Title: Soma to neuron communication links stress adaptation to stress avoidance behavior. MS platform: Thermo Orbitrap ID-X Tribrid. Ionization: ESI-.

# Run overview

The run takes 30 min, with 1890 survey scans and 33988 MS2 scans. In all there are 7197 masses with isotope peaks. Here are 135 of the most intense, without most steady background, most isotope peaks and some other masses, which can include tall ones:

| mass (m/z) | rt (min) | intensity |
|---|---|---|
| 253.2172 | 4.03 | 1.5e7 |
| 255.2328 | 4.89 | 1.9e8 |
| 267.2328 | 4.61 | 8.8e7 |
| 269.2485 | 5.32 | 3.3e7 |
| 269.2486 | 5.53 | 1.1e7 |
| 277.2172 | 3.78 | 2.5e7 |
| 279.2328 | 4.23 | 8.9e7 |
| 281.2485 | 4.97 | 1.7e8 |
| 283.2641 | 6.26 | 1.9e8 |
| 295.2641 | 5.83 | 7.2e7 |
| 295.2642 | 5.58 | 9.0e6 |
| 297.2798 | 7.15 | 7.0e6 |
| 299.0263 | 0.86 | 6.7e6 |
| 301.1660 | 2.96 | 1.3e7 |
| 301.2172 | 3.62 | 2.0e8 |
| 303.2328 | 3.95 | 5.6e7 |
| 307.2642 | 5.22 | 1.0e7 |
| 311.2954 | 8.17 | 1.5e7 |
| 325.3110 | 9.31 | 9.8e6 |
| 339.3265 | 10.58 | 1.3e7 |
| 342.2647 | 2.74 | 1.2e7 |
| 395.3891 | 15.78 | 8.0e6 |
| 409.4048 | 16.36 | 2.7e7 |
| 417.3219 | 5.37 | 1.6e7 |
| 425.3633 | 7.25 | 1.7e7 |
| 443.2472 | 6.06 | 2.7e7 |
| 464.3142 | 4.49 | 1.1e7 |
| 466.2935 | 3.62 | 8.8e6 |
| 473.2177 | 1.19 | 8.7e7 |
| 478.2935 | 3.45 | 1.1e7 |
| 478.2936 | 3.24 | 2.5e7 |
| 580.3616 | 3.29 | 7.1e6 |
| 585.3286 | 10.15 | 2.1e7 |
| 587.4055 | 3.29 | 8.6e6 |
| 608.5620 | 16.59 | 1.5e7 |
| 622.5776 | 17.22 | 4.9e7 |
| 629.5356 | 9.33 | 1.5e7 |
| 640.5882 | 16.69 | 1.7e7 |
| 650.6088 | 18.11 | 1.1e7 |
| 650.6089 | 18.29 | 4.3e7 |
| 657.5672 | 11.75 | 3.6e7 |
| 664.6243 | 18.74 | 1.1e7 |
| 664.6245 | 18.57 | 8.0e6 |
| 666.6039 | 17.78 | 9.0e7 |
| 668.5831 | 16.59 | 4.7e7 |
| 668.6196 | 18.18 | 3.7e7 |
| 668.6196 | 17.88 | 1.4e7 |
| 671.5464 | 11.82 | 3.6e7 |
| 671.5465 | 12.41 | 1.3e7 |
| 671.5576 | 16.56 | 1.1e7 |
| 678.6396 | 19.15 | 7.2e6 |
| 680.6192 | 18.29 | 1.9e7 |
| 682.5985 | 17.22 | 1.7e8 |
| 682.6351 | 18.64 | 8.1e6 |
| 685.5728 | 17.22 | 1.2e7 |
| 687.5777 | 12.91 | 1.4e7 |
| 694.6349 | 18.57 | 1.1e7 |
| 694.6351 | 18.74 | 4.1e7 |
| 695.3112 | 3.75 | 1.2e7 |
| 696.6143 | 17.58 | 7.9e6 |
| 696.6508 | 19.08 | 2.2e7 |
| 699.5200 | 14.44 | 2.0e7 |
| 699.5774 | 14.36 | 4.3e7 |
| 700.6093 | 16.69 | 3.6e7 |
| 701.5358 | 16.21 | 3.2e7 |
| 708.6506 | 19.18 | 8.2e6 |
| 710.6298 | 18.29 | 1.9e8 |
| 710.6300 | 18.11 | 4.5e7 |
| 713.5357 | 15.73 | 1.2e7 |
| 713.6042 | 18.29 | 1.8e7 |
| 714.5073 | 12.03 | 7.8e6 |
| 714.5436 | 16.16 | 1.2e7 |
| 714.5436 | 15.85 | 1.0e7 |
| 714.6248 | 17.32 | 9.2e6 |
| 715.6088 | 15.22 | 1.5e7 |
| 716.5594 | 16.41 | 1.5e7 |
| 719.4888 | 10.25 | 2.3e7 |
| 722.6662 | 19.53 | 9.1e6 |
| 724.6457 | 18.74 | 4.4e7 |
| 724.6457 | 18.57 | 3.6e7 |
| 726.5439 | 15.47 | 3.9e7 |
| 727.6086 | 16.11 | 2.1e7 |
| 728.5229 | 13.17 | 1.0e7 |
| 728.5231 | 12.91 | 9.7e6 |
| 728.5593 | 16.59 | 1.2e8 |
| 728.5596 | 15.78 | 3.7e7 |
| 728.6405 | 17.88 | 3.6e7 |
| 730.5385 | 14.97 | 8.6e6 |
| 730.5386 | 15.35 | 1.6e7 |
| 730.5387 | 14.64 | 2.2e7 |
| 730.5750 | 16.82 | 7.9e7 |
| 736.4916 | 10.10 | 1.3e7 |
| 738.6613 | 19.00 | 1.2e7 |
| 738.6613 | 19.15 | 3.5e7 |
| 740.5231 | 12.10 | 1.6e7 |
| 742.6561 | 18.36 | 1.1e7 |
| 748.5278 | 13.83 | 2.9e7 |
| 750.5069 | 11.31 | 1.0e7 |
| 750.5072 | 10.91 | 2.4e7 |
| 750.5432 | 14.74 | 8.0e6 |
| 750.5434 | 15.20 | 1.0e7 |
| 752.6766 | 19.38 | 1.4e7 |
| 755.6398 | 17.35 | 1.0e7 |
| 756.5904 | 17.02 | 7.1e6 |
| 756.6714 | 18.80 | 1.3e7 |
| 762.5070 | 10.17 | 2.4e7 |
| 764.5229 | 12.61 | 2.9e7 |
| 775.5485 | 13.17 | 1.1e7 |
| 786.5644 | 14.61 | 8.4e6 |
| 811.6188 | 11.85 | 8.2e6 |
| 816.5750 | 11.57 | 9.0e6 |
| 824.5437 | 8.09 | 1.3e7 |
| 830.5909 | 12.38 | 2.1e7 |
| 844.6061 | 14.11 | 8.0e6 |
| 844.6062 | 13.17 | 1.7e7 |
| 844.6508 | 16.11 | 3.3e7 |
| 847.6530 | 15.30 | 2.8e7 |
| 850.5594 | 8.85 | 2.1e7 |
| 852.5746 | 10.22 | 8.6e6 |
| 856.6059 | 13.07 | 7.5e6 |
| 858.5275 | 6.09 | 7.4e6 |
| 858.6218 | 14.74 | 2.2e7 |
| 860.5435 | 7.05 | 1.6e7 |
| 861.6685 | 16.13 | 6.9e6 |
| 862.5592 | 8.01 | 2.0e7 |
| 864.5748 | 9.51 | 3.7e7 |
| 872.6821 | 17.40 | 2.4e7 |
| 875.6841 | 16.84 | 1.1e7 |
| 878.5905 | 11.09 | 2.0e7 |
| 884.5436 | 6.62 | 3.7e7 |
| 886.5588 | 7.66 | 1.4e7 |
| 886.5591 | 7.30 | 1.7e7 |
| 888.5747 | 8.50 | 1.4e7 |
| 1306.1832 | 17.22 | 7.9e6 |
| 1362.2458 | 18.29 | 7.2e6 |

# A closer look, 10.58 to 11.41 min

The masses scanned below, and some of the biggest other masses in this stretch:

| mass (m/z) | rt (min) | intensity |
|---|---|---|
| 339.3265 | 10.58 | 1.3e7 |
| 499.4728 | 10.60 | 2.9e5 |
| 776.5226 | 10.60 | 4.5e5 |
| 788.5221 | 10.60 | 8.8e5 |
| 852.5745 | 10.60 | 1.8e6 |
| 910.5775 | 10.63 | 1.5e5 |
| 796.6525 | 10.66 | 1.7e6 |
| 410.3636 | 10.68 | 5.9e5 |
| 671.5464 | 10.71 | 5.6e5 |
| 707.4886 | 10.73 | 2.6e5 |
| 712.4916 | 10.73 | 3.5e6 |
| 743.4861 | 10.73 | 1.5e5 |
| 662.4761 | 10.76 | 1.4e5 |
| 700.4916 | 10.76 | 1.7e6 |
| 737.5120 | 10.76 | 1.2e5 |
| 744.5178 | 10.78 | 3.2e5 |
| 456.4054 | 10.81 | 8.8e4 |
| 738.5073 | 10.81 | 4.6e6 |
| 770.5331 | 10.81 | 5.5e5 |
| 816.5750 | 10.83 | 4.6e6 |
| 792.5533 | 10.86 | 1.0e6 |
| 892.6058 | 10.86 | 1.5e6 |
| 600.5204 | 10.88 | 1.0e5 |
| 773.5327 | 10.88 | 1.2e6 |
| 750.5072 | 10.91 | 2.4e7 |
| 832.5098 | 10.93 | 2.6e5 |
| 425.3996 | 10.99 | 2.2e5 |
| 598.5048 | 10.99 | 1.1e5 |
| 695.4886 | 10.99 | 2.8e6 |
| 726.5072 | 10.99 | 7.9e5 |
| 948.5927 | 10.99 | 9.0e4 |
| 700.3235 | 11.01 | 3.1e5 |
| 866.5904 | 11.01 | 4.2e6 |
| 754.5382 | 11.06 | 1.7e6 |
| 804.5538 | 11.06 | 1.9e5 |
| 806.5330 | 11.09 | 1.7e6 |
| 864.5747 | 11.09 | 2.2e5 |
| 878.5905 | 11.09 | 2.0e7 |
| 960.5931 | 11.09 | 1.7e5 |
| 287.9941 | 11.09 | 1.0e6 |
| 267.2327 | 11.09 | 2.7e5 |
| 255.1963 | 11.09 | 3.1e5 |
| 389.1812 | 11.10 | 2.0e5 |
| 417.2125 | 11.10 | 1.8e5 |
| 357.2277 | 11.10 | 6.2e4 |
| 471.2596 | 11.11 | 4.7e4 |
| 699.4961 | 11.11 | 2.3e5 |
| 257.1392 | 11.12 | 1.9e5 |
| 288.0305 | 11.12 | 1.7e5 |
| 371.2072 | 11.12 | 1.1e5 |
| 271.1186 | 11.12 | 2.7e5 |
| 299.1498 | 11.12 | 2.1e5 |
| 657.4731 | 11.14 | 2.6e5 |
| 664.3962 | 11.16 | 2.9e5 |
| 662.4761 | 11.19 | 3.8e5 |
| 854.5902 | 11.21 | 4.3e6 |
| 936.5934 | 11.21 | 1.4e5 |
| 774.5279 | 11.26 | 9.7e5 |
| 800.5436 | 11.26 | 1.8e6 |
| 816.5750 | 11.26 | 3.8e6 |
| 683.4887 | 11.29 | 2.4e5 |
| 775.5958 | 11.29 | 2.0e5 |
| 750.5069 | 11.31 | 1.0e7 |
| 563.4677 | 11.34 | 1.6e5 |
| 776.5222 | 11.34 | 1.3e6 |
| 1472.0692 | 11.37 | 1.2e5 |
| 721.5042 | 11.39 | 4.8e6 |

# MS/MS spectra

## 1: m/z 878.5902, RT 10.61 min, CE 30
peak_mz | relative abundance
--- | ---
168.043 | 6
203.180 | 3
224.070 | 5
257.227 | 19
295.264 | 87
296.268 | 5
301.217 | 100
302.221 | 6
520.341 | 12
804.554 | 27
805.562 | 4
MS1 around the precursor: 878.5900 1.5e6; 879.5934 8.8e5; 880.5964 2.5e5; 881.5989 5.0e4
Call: Lipid: PC 19:1_20:5 (C47H82NO8P, [M+CH3COO]-).
Assigned peaks: 168.043: C4H11NO4P-; 224.070: C7H15NO5P-; 257.227: C19H29-; 295.264: C19H35O2-; 301.217: C20H29O2-; 520.341: C26H51NO7P-; 804.554: C46H79NO8P-

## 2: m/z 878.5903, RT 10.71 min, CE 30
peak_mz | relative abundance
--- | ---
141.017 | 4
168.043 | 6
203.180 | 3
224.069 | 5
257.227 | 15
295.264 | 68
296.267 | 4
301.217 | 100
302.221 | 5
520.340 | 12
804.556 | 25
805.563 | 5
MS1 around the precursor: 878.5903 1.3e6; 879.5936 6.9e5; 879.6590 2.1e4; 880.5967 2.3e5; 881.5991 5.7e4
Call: Fragments are those of a phosphatidylcholine. Mass fits PC 19:1_20:5, C47H82NO8P, as [M+CH3COO]-. Chain lengths come from the fragments; sn-positions and double-bond positions are open.
Assigned peaks: 168.043: C4H11NO4P-; 224.069: C7H15NO5P-; 257.227: C19H29-; 295.264: C19H35O2-; 301.217: C20H29O2-; 520.340: C26H51NO7P-; 804.556: C46H79NO8P-

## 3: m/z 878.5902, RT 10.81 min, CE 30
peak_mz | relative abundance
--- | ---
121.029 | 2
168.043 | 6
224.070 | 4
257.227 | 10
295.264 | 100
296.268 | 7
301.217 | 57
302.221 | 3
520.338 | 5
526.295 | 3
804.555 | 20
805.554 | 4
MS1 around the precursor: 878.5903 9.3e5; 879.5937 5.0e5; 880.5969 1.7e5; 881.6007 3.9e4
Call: phosphatidylcholine; PC 19:1_20:5; C47H82NO8P; [M+CH3COO]-. Chain lengths come from the fragments; sn-positions and double-bond positions are open.
Assigned peaks: 168.043: C4H11NO4P-; 257.227: C19H29-; 295.264: C19H35O2-; 301.217: C20H29O2-; 804.555: C46H79NO8P-

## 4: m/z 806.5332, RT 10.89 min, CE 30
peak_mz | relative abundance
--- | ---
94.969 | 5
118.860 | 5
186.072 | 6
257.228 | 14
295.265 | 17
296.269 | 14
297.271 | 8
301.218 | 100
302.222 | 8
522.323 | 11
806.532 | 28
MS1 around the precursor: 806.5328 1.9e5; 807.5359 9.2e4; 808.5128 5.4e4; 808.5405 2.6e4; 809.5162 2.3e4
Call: Tentative composition C45H77NO9P-.
Assigned peaks: 257.228: C19H29-; 301.218: C20H29O2-; 806.532: C45H77NO9P- (precursor)
Candidates for C45H78NO9P [M-H]-, with the chance of each: CCC=CCC=CCC=CCC=CCC=CCCCC(=O)OC(COC(C)=O)COP(=O)(O)OCCNC(=O)CCCCCCCCCCCCCCCCC: 7%; CCC=CCC=CCC=CCC=CCC=CCCCC(=O)OCC(COP(=O)(O)OCCNC(=O)CCCCC)OC(=O)CCCCCCCCCCCCC: 5%; CCC=CCC=CCC=CCC=CCC=CCCCC(=O)OCC(COP(=O)(O)OCCNC(=O)CCCCCCCCC)OC(=O)CCCCCCCCC: 3%; none of these: 85%

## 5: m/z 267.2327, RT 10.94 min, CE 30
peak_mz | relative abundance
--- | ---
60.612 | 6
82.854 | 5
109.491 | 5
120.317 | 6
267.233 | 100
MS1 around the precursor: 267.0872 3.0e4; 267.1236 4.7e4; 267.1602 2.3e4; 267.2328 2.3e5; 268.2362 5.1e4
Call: Tentative composition C17H31O2-. Another ion of the same compound would help confirm this.

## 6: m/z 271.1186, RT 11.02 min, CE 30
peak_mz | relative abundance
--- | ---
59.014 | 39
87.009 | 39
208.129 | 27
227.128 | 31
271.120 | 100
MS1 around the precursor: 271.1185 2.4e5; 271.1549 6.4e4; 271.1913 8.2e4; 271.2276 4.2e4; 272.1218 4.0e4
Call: Tentative composition C13H19O6-.
Assigned peaks: 59.014: C2H3O2-; 87.009: C3H3O3-; 227.128: C12H19O4-; 271.120: C13H19O6- (precursor)
Candidates for C13H20O6 [M-H]-, with the chance of each: Asperitaconic acid B, C=C(C(=O)O)C(CCCCCCOC(C)=O)C(=O)O: 10%; 6-Acetoxy-piliformic-acid, CC(=O)OCCCCCC=C(C(=O)O)C(C)C(=O)O: 4%; none of these: 86%

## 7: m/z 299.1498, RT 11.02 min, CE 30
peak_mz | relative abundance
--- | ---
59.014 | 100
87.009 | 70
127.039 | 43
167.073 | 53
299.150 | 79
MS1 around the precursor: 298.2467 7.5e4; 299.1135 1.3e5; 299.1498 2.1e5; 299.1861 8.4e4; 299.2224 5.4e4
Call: The ion is C15H23O6-. This scan alone may not settle the call. The spectrum may be mixed.
Assigned peaks: 59.014: C2H3O2-; 87.009: C3H3O3-; 127.039: C6H7O3-; 299.150: C15H23O6- (precursor)

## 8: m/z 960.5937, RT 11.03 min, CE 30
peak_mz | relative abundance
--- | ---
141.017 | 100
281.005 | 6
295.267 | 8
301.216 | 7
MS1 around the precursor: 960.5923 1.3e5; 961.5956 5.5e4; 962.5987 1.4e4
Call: Tentative composition C51H88NNaO12P-. Another ion of the same compound would help confirm this.
Assigned peaks: 141.017: C4H6NaO4-; 281.005: C6H11NaO9P-

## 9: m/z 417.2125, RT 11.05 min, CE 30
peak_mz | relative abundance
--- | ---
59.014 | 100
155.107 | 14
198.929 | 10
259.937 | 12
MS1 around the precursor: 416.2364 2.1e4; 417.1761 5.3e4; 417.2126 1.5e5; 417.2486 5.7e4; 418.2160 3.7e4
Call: The ion is C20H33O9-. This scan alone may not settle the call.
Assigned peaks: 59.014: C2H3O2-; 155.107: C9H15O2-

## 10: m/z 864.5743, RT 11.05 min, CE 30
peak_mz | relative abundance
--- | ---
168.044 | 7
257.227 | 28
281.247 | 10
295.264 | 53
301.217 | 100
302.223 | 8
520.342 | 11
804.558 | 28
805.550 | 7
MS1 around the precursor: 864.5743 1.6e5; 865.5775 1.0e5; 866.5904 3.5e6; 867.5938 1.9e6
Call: Level 3: PC 19:1_20:5 | C47H82NO8P | [M+HCOO]-. Chain lengths come from the fragments; sn-positions and double-bond positions are open.
Assigned peaks: 168.044: C11H6NO-; 257.227: C19H29-; 295.264: C19H35O2-; 301.217: C20H29O2-; 520.342: C26H51NO7P-

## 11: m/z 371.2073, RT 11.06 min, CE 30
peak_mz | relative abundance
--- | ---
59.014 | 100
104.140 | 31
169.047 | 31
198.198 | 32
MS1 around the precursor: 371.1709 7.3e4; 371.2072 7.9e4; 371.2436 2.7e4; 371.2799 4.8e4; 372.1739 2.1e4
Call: Tentative composition C19H31O7-. The spectrum may be mixed.
Assigned peaks: 59.014: C2H3O2-

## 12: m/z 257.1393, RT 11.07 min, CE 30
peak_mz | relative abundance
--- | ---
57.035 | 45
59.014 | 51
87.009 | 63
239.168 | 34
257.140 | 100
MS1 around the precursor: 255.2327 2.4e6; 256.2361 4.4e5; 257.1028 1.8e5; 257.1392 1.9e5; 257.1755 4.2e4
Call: The ion is C13H21O5-.
Assigned peaks: 57.035: C3H5O-; 59.014: C2H3O2-; 87.009: C3H3O3-; 257.140: C13H21O5- (precursor)

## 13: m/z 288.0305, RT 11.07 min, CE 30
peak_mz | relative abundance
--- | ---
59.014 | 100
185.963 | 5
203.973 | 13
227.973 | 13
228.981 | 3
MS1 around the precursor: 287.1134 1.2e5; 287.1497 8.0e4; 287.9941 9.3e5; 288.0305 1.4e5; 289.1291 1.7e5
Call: Candidate ion formulas, none certain: C11H12Cl2N3O2-, score 0.47. The spectrum may be mixed.

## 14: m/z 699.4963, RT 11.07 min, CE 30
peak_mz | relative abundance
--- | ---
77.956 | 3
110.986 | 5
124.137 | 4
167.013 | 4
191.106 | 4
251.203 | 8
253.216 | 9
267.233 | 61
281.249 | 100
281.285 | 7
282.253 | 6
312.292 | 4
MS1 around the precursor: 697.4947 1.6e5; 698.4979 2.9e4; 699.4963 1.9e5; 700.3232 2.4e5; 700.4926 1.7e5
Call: Ion C39H72O8P-, likely [M-H]- of C39H73O8P; structure open. Likely class: Glycerophospholipids.
Assigned peaks: 110.986: CH4O4P-; 267.233: C17H31O2-; 281.249: C18H33O2-; 281.285: C19H37O-
Candidates for C39H73O8P [M-H]-, with the chance of each: CCCCCCCC=CCCCCCCCC(=O)OC(COC(=O)CCCCCCCC=CCCCCCCCC)COP(=O)(O)OC: 21%; CCCCCCCC=CCCCCCCCC(=O)OCC(COP(=O)(O)OC)OC(=O)CCCCCCCC=CCCCCCCCC: 21%; CCCCCCC=CCC=CCCCCCCCC(=O)OC(COC(=O)CCCCCCCCCCCCCCC)COP(=O)(O)OC: 5%; none of these: 53%

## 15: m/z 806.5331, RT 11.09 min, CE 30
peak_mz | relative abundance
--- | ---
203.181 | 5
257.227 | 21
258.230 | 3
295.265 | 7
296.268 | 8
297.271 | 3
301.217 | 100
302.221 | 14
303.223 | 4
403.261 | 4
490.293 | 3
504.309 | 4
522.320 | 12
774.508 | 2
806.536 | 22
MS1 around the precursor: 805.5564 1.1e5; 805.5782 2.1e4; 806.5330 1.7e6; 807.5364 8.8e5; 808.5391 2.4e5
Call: Tentative composition C45H77NO9P-.
Assigned peaks: 203.181: C15H23-; 257.227: C19H29-; 295.265: C19H35O2-; 301.217: C20H29O2-; 403.261: C21H40O5P-; 522.320: C25H49NO8P-; 806.536: C45H77NO9P- (precursor)
Candidates for C45H78NO9P [M-H]-, with the chance of each: CCC=CCC=CCC=CCC=CCC=CCCCC(=O)OC(COC(C)=O)COP(=O)(O)OCCNC(=O)CCCCCCCCCCCCCCCCC: 7%; CCC=CCC=CCC=CCC=CCC=CCCCC(=O)OCC(COP(=O)(O)OCCNC(=O)CCCCC)OC(=O)CCCCCCCCCCCCC: 5%; CCC=CCC=CCC=CCC=CCC=CCCCC(=O)OCC(COP(=O)(O)OCCNC(=O)CCCCCCCCC)OC(=O)CCCCCCCCC: 3%; none of these: 85%

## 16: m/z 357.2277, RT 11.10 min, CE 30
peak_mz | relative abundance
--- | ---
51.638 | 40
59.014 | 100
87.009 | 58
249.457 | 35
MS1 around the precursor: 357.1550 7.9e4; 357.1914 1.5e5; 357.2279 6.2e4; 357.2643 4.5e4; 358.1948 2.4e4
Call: Tentative composition C19H33O6-. The spectrum may be mixed.
Assigned peaks: 59.014: C2H3O2-; 87.009: C3H3O3-

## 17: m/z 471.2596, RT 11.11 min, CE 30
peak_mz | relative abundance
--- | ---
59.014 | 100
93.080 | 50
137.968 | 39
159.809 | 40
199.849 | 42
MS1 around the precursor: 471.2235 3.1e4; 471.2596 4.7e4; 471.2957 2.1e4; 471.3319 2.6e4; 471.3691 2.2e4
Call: Tentative composition C24H39O9-. Another ion of the same compound would help confirm this. Much of the strong signal is not assigned to this ion. The spectrum may be mixed.

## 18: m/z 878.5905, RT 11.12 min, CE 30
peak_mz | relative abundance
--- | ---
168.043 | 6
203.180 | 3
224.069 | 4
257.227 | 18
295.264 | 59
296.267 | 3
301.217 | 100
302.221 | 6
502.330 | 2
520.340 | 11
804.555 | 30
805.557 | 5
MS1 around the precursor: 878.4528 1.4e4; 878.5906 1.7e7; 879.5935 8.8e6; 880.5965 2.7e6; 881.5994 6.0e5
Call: The fragments point to phosphatidylcholine: PC 19:1_20:5, C47H82NO8P, [M+CH3COO]-. Chain lengths come from the fragments; sn-positions and double-bond positions are open.
Assigned peaks: 168.043: C4H11NO4P-; 224.069: C7H15NO5P-; 257.227: C19H29-; 295.264: C19H35O2-; 301.217: C20H29O2-; 520.340: C26H51NO7P-; 804.555: C46H79NO8P-

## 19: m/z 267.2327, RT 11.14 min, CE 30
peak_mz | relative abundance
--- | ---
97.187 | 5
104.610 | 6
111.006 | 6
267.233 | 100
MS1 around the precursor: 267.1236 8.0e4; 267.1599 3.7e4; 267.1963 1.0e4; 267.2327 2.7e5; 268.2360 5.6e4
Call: Tentative composition C17H31O2-. This scan alone may not settle the call.

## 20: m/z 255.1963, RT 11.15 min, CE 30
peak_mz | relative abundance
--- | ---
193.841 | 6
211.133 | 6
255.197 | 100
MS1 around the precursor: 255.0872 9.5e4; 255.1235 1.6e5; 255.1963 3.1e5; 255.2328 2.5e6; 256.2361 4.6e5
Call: The ion is C15H27O3-. This scan alone may not settle the call. The spectrum may be mixed.
Assigned peaks: 211.133: C12H19O3-; 255.197: C15H27O3- (precursor)

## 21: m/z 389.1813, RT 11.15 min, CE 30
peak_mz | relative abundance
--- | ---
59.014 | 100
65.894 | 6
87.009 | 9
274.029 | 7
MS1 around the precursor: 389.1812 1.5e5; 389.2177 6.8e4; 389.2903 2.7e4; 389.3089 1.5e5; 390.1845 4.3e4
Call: The ion is C18H29O9-.
Assigned peaks: 59.014: C2H3O2-; 87.009: C3H3O3-

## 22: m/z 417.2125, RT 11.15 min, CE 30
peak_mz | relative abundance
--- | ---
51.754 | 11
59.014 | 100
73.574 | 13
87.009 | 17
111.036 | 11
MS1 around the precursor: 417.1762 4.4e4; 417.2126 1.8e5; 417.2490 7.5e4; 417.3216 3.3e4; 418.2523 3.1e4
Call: Tentative composition C20H33O9-.
Assigned peaks: 59.014: C2H3O2-; 87.009: C3H3O3-

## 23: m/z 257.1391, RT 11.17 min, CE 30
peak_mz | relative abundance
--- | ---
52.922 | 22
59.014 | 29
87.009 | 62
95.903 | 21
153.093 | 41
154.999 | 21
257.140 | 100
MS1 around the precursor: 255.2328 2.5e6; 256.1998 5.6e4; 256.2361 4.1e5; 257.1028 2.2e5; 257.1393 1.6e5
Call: Tentative composition C13H21O5-. The spectrum may be mixed.
Assigned peaks: 59.014: C2H3O2-; 87.009: C3H3O3-; 153.093: C9H13O2-; 257.140: C13H21O5- (precursor)

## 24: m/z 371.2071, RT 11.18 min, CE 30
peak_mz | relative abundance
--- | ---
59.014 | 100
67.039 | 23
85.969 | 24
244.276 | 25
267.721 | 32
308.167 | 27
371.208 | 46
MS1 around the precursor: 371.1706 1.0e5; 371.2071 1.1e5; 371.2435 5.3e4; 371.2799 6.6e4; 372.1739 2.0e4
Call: Tentative composition C19H31O7-. The spectrum may be mixed.

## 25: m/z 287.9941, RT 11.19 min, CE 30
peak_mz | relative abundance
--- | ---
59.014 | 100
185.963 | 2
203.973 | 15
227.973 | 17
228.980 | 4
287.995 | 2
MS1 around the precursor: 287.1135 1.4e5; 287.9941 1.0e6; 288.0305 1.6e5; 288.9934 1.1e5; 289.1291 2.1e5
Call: Precursor loses C2H4O2 to 227.973. Candidate ion formulas, none certain: C8H8N3O5P2-, score 0.73; C6H11NO8PS-, score 0.18. If right, neutral C8H9N3O5P2, [M-H]-. If C8H8N3O5P2-: peaks explained: 227.973 C6H4N3O3P2-, 203.973 C4H4N3O3P2-, 59.014 C2H3O2-.

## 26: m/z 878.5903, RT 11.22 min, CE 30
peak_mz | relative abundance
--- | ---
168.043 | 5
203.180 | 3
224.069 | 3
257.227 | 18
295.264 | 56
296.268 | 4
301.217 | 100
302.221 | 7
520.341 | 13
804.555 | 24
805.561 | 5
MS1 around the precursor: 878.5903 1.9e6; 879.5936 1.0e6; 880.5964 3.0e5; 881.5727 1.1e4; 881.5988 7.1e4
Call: Lipid: PC 19:1_20:5 (C47H82NO8P, [M+CH3COO]-).
Assigned peaks: 168.043: C4H11NO4P-; 257.227: C19H29-; 295.264: C19H35O2-; 301.217: C20H29O2-; 520.341: C26H51NO7P-; 804.555: C46H79NO8P-

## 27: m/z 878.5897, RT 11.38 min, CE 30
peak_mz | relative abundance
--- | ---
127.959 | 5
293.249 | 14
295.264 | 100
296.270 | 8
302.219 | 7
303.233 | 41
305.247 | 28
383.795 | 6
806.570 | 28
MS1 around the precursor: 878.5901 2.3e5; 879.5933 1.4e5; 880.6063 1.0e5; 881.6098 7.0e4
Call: Tentative composition C49H85NO10P-.
Assigned peaks: 293.249: C19H33O2-; 295.264: C19H35O2-; 303.233: C20H31O2-; 806.570: C46H81NO8P-

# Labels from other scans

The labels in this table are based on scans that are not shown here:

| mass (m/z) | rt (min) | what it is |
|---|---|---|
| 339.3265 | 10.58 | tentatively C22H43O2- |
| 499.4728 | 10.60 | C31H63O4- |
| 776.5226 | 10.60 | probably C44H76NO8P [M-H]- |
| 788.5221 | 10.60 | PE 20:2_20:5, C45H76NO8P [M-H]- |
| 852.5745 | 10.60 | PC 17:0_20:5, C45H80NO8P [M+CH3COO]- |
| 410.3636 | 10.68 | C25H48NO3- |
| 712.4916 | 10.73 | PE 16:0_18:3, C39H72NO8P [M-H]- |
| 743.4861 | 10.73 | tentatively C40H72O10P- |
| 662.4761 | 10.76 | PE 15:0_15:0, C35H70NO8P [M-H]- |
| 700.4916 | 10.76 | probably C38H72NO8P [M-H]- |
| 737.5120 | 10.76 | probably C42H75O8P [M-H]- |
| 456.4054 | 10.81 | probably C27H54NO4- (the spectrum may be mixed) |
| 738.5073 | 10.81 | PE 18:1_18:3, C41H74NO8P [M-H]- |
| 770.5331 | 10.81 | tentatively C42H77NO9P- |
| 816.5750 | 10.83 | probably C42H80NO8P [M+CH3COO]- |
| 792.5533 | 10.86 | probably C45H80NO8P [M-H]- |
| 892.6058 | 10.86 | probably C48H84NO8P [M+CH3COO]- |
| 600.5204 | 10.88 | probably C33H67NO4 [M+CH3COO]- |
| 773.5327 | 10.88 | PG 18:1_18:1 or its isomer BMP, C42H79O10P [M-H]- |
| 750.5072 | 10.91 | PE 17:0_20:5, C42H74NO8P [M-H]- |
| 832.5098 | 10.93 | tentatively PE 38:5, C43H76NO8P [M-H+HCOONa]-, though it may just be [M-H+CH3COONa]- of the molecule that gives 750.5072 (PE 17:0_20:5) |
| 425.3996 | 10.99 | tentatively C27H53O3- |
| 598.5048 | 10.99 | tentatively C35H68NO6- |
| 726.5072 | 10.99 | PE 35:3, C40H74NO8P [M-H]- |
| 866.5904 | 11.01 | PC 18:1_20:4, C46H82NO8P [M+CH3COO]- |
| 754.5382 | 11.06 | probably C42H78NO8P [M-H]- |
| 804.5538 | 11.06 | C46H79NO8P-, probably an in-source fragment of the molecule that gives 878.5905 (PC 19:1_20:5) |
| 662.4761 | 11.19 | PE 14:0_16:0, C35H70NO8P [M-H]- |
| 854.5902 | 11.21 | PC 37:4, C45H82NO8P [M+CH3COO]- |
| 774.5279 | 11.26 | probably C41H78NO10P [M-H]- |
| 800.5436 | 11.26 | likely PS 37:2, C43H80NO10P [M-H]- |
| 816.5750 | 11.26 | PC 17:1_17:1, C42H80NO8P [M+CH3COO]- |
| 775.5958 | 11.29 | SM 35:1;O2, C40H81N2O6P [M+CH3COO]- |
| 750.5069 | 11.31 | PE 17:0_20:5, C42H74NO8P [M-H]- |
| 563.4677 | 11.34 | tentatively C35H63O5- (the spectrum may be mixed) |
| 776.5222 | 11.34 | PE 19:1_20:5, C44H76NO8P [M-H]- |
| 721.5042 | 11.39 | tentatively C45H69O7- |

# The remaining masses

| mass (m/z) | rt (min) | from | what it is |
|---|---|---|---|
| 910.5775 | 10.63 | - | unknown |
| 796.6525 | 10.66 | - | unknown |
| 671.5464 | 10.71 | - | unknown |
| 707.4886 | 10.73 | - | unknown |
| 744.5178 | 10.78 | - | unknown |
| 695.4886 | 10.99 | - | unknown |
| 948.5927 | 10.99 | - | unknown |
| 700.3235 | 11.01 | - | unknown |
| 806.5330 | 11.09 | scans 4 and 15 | tentatively C45H77NO9P- |
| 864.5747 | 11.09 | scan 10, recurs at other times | PC 19:1_20:5, C47H82NO8P [M+HCOO]- (perhaps background, or a peak's tail) |
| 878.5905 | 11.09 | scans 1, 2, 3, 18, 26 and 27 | PC 19:1_20:5, C47H82NO8P [M+CH3COO]- |
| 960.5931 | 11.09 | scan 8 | tentatively C51H88NNaO12P- |
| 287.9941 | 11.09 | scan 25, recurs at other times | unknown (perhaps background, or a peak's tail) |
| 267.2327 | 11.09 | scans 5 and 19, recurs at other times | tentatively C17H31O2- (perhaps background, or a peak's tail) |
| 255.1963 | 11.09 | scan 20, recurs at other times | probably C15H27O3- (the spectrum may be mixed) (perhaps background, or a peak's tail) |
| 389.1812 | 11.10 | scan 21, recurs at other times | C18H29O9- (perhaps background, or a peak's tail) |
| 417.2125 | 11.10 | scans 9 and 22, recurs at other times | probably C20H33O9- (perhaps background, or a peak's tail) |
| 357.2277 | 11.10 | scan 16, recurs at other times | tentatively C19H33O6- (the spectrum may be mixed) (perhaps background, or a peak's tail) |
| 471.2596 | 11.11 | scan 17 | tentatively C24H39O9- (the spectrum may be mixed) |
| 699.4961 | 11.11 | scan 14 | probably C39H73O8P [M-H]- |
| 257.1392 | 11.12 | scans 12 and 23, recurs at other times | C13H21O5- (perhaps background, or a peak's tail) |
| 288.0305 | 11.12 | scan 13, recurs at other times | unknown (perhaps background, or a peak's tail) |
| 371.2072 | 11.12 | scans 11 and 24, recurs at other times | tentatively C19H31O7- (the spectrum may be mixed) (perhaps background, or a peak's tail) |
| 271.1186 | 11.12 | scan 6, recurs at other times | tentatively C13H19O6- (perhaps background, or a peak's tail) |
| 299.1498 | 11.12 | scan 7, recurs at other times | probably C15H23O6- (the spectrum may be mixed) (perhaps background, or a peak's tail) |
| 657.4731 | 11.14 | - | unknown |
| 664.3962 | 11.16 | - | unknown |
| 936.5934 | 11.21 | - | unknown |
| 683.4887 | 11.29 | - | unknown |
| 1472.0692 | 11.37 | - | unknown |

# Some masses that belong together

- At 11.09 min, 2 masses probably come from one molecule, PC 19:1_20:5 (C47H82NO8P): 878.5905 [M+CH3COO]- and 804.5538 fragment.